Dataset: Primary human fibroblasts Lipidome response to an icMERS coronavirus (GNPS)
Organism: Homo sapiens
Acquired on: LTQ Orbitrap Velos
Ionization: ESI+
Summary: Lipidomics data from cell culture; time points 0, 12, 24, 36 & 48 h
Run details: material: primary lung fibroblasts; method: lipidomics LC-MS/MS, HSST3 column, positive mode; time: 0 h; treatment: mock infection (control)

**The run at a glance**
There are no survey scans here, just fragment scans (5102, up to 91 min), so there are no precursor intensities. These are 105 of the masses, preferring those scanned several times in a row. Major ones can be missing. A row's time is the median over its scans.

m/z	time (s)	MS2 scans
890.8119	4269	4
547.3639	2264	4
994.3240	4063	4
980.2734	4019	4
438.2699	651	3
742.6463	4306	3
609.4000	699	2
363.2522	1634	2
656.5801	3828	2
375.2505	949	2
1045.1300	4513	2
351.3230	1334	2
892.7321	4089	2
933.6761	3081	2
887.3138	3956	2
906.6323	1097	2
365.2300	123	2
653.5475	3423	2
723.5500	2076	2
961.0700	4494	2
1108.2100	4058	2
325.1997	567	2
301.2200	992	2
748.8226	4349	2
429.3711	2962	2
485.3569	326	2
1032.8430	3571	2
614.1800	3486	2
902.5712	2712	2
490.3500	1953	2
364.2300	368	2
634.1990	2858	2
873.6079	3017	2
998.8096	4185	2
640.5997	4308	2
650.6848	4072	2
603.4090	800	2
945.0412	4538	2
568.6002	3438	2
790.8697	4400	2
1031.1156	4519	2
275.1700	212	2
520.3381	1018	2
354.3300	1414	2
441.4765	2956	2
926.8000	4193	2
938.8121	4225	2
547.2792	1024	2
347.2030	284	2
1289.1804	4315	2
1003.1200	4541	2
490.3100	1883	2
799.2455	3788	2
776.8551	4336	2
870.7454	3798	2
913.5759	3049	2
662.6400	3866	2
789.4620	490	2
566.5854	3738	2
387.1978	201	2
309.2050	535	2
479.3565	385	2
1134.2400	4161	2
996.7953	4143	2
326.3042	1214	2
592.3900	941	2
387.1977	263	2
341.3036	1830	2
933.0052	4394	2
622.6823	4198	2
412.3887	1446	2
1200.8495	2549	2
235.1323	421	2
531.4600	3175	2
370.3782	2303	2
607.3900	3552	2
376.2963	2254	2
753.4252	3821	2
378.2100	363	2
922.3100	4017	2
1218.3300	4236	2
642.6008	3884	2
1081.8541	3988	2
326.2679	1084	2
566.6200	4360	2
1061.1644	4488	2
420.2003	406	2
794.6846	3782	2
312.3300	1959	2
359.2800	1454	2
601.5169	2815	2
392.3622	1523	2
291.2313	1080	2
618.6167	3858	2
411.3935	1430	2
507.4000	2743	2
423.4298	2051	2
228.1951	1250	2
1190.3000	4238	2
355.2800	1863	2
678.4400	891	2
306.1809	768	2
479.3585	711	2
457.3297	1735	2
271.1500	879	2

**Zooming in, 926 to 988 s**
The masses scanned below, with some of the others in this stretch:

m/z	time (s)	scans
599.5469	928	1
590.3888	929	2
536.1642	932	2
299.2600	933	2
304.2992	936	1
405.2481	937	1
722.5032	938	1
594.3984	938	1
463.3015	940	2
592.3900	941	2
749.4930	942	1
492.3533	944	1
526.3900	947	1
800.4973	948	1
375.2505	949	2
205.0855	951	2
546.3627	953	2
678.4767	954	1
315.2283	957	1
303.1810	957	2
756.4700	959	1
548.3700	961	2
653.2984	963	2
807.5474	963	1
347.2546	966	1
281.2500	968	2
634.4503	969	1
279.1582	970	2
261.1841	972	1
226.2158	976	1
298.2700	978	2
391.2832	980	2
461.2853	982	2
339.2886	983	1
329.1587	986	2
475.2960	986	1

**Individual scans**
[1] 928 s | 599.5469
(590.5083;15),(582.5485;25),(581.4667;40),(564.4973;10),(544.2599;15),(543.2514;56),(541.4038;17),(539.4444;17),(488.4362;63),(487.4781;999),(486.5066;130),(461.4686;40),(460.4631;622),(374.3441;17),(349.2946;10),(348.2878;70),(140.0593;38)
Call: Tentative composition C35H67N8+. A better scan would help confirm this.

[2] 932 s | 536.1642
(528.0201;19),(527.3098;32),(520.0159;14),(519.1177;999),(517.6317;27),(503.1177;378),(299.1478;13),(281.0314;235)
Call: Reads as siloxane background ion. A better scan would help confirm this.

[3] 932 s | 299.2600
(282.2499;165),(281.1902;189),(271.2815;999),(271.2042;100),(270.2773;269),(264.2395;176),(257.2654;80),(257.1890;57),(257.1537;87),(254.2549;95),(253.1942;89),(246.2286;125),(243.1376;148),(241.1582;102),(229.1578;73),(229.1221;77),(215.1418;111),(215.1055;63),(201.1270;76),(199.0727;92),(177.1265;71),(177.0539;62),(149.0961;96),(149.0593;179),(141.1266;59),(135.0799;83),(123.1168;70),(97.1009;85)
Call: Low-mass fragments fit 97.1009 C7H13+. No formula scored well. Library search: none.

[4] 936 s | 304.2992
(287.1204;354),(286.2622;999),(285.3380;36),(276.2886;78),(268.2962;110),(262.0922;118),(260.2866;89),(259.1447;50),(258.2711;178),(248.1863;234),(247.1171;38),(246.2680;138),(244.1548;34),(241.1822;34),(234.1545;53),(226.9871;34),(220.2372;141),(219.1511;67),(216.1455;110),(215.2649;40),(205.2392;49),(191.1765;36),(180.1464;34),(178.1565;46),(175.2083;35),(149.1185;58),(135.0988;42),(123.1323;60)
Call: Tentative composition C21H38N+. A better scan would help confirm this. Some main peaks are unassigned, so the spectrum may be mixed.

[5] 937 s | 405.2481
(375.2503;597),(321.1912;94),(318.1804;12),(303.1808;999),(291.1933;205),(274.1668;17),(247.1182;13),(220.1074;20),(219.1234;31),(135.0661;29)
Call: Ranked ion formulas (unconfirmed): C21H33N4O4+, score 0.11. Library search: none.

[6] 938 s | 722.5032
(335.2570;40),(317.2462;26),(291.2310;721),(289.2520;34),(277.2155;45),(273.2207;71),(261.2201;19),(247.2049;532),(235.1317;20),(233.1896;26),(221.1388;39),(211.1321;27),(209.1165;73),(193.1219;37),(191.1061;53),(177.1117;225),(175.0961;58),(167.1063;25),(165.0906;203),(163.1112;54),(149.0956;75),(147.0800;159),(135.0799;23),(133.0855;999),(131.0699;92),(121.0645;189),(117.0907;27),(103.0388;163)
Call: [M+NH4]+ of C37H68O12; a weak lead is CCCCCCCCCc1ccc(OCCOCCOCCOCCOCCOCCOCCOCCOCCOCCOCCO)cc1 or something close to it.
Chance of each structure for C37H68O12 [M+NH4]+:
  CCCCCCCCCc1ccc(OCCOCCOCCOCCOCCOCCOCCOCCOCCOCCOCCO)cc1 (28%)
  CCCCCCC(C)(C)c1ccc(OCCOCCOCCOCCOCCOCCOCCOCCOCCOCCOCCO)cc1 (5%)
  CCC(C)CCC(CC)c1ccc(OCCOCCOCCOCCOCCOCCOCCOCCOCCOCCOCCO)cc1 (5%)
  CCCCCC(C)(CC)c1ccc(OCCOCCOCCOCCOCCOCCOCCOCCOCCOCCOCCO)cc1 (4%)
  something else (58%)
Fragment ions:
  291.2310 C19H31O2+
  277.2155 C18H29O2+
  273.2207 C19H29O+
  247.2049 C17H27O+
  209.1165 C12H17O3+
  191.1061 C12H15O2+
  177.1117 C8H17O4+
  175.0961 C8H15O4+
  165.0906 C10H13O2+
  163.1112 C11H15O+
  149.0956 C10H13O+
  147.0800 C10H11O+
  133.0855 C6H13O3+
  131.0699 C6H11O3+
  121.0645 C8H9O+
  103.0388 C4H7O3+

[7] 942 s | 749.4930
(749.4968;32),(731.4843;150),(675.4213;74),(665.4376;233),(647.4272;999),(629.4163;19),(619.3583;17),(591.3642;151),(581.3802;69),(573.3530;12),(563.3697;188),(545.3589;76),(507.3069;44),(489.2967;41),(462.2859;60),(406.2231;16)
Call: Losses from the precursor: H2O to 731.4843. Ranked ion formulas (unconfirmed): C44H70NaO8+, score 0.62; C41H69N2O10+, score 0.22. The first would be C44H70O8 as [M+Na]+. Assuming C44H70NaO8+: fragments: 731.4843 C44H68NaO7+, 675.4213 C40H60NaO7+, 591.3642 C35H52NaO6+, 545.3589 C34H50NaO4+, 489.2967 C30H42NaO4+. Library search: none.

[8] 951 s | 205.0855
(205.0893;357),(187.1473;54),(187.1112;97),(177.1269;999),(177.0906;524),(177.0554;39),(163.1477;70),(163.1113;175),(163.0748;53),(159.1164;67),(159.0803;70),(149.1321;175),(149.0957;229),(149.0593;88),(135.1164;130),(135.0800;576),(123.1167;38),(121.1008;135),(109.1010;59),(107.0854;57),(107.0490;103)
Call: Tentative composition C12H13O3+.
Fragment ions:
  177.0906 C11H13O2+ (loss of CO)
  163.0748 C10H11O2+ (loss of C2H2O)
  159.0803 C11H11O+ (loss of CH2O2)
  149.0957 C10H13O+ (loss of C2O2)
  149.0593 C9H9O2+ (loss of C3H4O)
  135.0800 C9H11O+ (loss of C3H2O2)
  121.1008 C9H13+ (loss of C3O3)
  107.0854 C8H11+ (loss of C4H2O3)
  107.0490 C7H7O+ (loss of C5H6O2)

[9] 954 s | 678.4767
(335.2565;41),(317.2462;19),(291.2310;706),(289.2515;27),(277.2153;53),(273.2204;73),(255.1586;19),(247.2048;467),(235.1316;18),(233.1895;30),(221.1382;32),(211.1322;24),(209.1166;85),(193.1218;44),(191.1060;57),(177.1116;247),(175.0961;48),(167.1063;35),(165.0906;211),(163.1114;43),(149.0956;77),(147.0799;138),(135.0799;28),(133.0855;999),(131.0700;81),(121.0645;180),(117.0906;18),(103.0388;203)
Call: [M+NH4]+ of C35H64O11; a weak lead is CCCCCCCCCc1ccc(OCCOCCOCCOCCOCCOCCOCCOCCOCCOCCO)cc1 or something close to it. Class: Phenol ethers.
Chance of each structure for C35H64O11 [M+NH4]+:
  CCCCCCCCCc1ccc(OCCOCCOCCOCCOCCOCCOCCOCCOCCOCCO)cc1 (22%)
  CC(C)CC(C)CC(C)c1ccc(OCCOCCOCCOCCOCCOCCOCCOCCOCCOCCO)cc1 (6%)
  CCC(C)CCC(CC)c1ccc(OCCOCCOCCOCCOCCOCCOCCOCCOCCOCCO)cc1 (6%)
  CCCCCCC(C)(C)c1ccc(OCCOCCOCCOCCOCCOCCOCCOCCOCCOCCO)cc1 (4%)
  CC(C)CCCCCCc1ccc(OCCOCCOCCOCCOCCOCCOCCOCCOCCOCCO)cc1 (3%)
  something else (59%)
Fragment ions:
  335.2565 C21H35O3+
  291.2310 C19H31O2+
  277.2153 C18H29O2+
  273.2204 C19H29O+
  247.2048 C17H27O+
  209.1166 C12H17O3+
  193.1218 C12H17O2+
  191.1060 C12H15O2+
  177.1116 C8H17O4+
  175.0961 C8H15O4+
  165.0906 C10H13O2+
  163.1114 C11H15O+
  149.0956 C10H13O+
  147.0799 C10H11O+
  133.0855 C6H13O3+
  131.0700 C6H11O3+
  121.0645 C8H9O+
  103.0388 C4H7O3+

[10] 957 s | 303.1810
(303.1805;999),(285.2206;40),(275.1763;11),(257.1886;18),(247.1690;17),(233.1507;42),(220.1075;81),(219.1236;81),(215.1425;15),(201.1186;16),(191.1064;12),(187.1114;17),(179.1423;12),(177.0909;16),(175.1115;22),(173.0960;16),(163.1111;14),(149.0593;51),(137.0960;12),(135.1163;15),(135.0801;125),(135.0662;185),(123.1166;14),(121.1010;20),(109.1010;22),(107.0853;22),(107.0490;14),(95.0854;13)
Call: Low-mass fragments fit 137.0960 C9H13O+, 135.1163 C10H15+, 123.1166 C9H15+, 121.1010 C9H13+, 109.1010 C8H13+, 107.0853 C8H11+, 95.0854 C7H11+. Ranked ion formulas (unconfirmed): C16H23N4O2+, score 0.17. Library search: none.

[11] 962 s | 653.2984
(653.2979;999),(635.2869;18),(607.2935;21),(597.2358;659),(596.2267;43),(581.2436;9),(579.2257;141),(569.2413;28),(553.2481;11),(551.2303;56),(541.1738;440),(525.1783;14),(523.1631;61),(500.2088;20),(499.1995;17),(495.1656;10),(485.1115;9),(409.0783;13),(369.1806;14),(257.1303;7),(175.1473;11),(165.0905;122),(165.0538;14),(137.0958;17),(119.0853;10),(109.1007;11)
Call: Losses from the precursor: C4H8 to 597.2358. Ranked ion formulas (unconfirmed): C29H49O16+, score 0.87; C42H41N2O5+, score 0.09. The first would be C29H48O16 as [M+H]+. Assuming C29H49O16+: assigned product ions: 597.2358 C25H41O16+, 579.2257 C25H39O15+, 569.2413 C24H41O15+, 551.2303 C24H39O14+, 541.1738 C21H33O16+, 523.1631 C21H31O15+, 165.0905 C10H13O2+. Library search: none.

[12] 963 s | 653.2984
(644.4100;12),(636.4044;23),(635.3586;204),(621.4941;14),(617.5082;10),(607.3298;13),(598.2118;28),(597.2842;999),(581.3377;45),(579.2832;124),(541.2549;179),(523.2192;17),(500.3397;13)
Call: No formula scored well. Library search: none.

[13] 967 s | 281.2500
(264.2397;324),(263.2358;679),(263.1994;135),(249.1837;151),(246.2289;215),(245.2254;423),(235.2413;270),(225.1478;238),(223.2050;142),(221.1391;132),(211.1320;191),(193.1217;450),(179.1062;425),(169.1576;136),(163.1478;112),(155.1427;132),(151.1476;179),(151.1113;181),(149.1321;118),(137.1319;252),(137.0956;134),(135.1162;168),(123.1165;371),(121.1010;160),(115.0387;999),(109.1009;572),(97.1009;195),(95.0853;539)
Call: No formula scored well. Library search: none.

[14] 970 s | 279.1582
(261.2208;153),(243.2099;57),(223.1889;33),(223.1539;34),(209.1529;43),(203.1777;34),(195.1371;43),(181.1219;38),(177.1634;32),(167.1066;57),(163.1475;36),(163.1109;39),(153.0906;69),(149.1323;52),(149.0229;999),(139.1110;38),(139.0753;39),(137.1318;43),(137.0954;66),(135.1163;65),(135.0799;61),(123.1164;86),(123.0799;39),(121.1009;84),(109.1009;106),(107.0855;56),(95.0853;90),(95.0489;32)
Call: C16H23O4+; most likely C16H22O4 as [M+H]+. No structure assigned. Class: Benzene and substituted derivatives.
Chance of each structure for C16H22O4 [M+H]+:
  Dibutyl phthalate, CCCCOC(=O)c1ccccc1C(=O)OCCCC (20%)
  Diisobutyl phthalate, CC(C)COC(=O)c1ccccc1C(=O)OCC(C)C (11%)
  MEHP, CCCCC(CC)COC(=O)c1ccccc1C(=O)O (6%)
  Octyl hydrogen phthalate, CCCCCCCCOC(=O)c1ccccc1C(=O)O (4%)
  something else (59%)
Fragment ions:
  209.1529 C13H21O2+ (loss of C3H2O2)
  195.1371 C12H19O2+ (loss of C4H4O2)
  167.1066 C10H15O2+
  153.0906 C9H13O2+
  149.1323 C11H17+
  149.0229 C8H5O3+
  137.1318 C10H17+
  137.0954 C9H13O+
  135.1163 C10H15+
  135.0799 C9H11O+
  123.1164 C9H15+
  121.1009 C9H13+
  109.1009 C8H13+
  107.0855 C8H11+
  95.0853 C7H11+

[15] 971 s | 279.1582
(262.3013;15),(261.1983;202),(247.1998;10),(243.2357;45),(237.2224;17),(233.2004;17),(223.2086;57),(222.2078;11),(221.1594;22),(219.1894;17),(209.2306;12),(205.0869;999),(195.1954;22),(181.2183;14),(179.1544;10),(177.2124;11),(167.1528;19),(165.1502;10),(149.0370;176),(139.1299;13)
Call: C16H23O4+; most likely C16H22O4 as [M+H]+. No structure assigned.

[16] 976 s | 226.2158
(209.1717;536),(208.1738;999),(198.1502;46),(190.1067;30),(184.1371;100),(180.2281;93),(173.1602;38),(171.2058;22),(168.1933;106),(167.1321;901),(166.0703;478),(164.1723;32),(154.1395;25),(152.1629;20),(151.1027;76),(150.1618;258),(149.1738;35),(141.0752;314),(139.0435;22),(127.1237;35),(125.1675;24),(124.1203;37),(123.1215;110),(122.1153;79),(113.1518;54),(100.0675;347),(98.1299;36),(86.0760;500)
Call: Tentative composition C14H28NO+. A better scan would help confirm this. Some main peaks are unassigned, so the spectrum may be mixed.

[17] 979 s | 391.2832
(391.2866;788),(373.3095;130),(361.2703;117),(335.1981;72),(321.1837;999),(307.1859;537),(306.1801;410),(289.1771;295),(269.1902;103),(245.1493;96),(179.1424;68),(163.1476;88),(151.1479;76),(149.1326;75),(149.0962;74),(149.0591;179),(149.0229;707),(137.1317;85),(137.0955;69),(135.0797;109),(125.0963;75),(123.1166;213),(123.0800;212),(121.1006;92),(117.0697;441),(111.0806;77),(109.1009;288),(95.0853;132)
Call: Low-mass fragments fit 163.1476 C12H19+, 151.1479 C11H19+, 149.1326 C11H17+, 149.0962 C10H13O+, 137.1317 C10H17+, 125.0963 C8H13O+, 123.1166 C9H15+, 121.1006 C9H13+, 117.0697 C9H9+, 111.0806 C7H11O+, 109.1009 C8H13+, 95.0853 C7H11+. No formula scored well. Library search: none.

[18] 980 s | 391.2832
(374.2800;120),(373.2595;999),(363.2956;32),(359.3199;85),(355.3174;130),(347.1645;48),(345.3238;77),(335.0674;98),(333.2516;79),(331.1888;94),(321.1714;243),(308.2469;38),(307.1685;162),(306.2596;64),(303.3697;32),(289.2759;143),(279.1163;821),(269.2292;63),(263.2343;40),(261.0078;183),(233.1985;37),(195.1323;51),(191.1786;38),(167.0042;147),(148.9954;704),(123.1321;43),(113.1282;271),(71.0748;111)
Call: Tentative composition C24H39O4+. A better scan would help confirm this. Some main peaks are unassigned, so the spectrum may be mixed.

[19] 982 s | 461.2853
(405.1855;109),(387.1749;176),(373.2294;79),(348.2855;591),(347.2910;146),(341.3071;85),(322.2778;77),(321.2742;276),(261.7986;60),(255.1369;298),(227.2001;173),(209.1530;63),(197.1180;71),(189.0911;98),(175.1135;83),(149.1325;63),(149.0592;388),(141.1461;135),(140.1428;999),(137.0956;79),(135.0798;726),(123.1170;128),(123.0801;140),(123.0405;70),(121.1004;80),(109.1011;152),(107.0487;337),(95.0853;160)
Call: Low-mass fragments fit 149.1325 C11H17+, 140.1428 C9H18N+, 123.1170 C9H15+, 121.1004 C9H13+, 109.1011 C8H13+, 95.0853 C7H11+. No formula scored well. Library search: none.

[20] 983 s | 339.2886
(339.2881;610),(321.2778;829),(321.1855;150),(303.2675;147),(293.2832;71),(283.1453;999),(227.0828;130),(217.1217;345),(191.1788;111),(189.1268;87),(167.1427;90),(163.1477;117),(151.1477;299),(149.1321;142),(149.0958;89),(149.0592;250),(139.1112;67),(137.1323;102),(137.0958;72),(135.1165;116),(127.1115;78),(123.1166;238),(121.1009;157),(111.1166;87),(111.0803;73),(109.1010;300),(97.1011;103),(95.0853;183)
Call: Ion formula C21H39O3+; adduct and structure open.
Fragment ions:
  339.2881 C21H39O3+ precursor
  321.2778 C21H37O2+ (loss of H2O)
  303.2675 C21H35O+ (loss of 2 H2O)
  293.2832 C20H37O+ (loss of CH2O2)
  191.1788 C14H23+
  167.1427 C11H19O+
  163.1477 C12H19+
  151.1477 C11H19+
  149.1321 C11H17+
  149.0958 C10H13O+
  139.1112 C9H15O+
  137.1323 C10H17+
  137.0958 C9H13O+
  135.1165 C10H15+
  127.1115 C8H15O+
  123.1166 C9H15+
  121.1009 C9H13+
  111.1166 C8H15+
  111.0803 C7H11O+
  109.1010 C8H13+
  97.1011 C7H13+
  95.0853 C7H11+

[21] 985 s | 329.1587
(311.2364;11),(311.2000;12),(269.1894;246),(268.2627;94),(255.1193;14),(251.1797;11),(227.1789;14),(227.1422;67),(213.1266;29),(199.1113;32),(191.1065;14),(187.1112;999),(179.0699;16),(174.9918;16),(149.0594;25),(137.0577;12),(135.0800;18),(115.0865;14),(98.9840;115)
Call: Ranked ion formulas (unconfirmed): C17H21N4O3+, score 0.16. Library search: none.

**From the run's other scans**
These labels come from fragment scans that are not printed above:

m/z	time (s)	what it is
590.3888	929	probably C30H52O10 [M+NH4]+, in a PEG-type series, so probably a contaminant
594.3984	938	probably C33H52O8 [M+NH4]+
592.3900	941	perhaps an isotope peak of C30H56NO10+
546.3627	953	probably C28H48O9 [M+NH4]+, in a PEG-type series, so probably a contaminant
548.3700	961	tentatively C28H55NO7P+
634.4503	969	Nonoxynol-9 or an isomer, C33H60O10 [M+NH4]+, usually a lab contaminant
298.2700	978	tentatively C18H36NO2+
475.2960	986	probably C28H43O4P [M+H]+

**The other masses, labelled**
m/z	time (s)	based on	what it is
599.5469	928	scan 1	tentatively C35H67N8+
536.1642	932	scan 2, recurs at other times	probably a siloxane background ion (perhaps background, or a peak's tail)
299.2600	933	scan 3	no label
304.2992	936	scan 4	tentatively C21H38N+ (the spectrum may be mixed)
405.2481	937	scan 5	no label
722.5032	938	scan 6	tentatively CCCCCCCCCc1ccc(OCCOCCOCCOCCOCCOCCOCCOCCOCCOCCOCCO)cc1 or an isomer, C37H68O12 [M+NH4]+, usually a lab contaminant
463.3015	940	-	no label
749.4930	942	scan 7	no label
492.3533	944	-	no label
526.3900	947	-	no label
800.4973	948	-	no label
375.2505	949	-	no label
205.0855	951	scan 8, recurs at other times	tentatively C12H13O3+ (perhaps background, or a peak's tail)
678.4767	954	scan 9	tentatively CCCCCCCCCc1ccc(OCCOCCOCCOCCOCCOCCOCCOCCOCCOCCO)cc1 or an isomer, C35H64O11 [M+NH4]+, usually a lab contaminant
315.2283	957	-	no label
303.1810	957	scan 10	no label
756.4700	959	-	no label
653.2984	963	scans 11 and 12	no label
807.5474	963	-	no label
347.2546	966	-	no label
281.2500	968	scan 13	no label
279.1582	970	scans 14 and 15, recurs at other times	probably C16H22O4 [M+H]+ (perhaps background, or a peak's tail)
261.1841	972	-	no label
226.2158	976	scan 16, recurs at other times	tentatively C14H28NO+ (the spectrum may be mixed) (perhaps background, or a peak's tail)
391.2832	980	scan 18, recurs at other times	tentatively C24H39O4+ (the spectrum may be mixed) (perhaps background, or a peak's tail)
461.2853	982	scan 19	no label
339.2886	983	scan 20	C21H39O3+
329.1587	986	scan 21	no label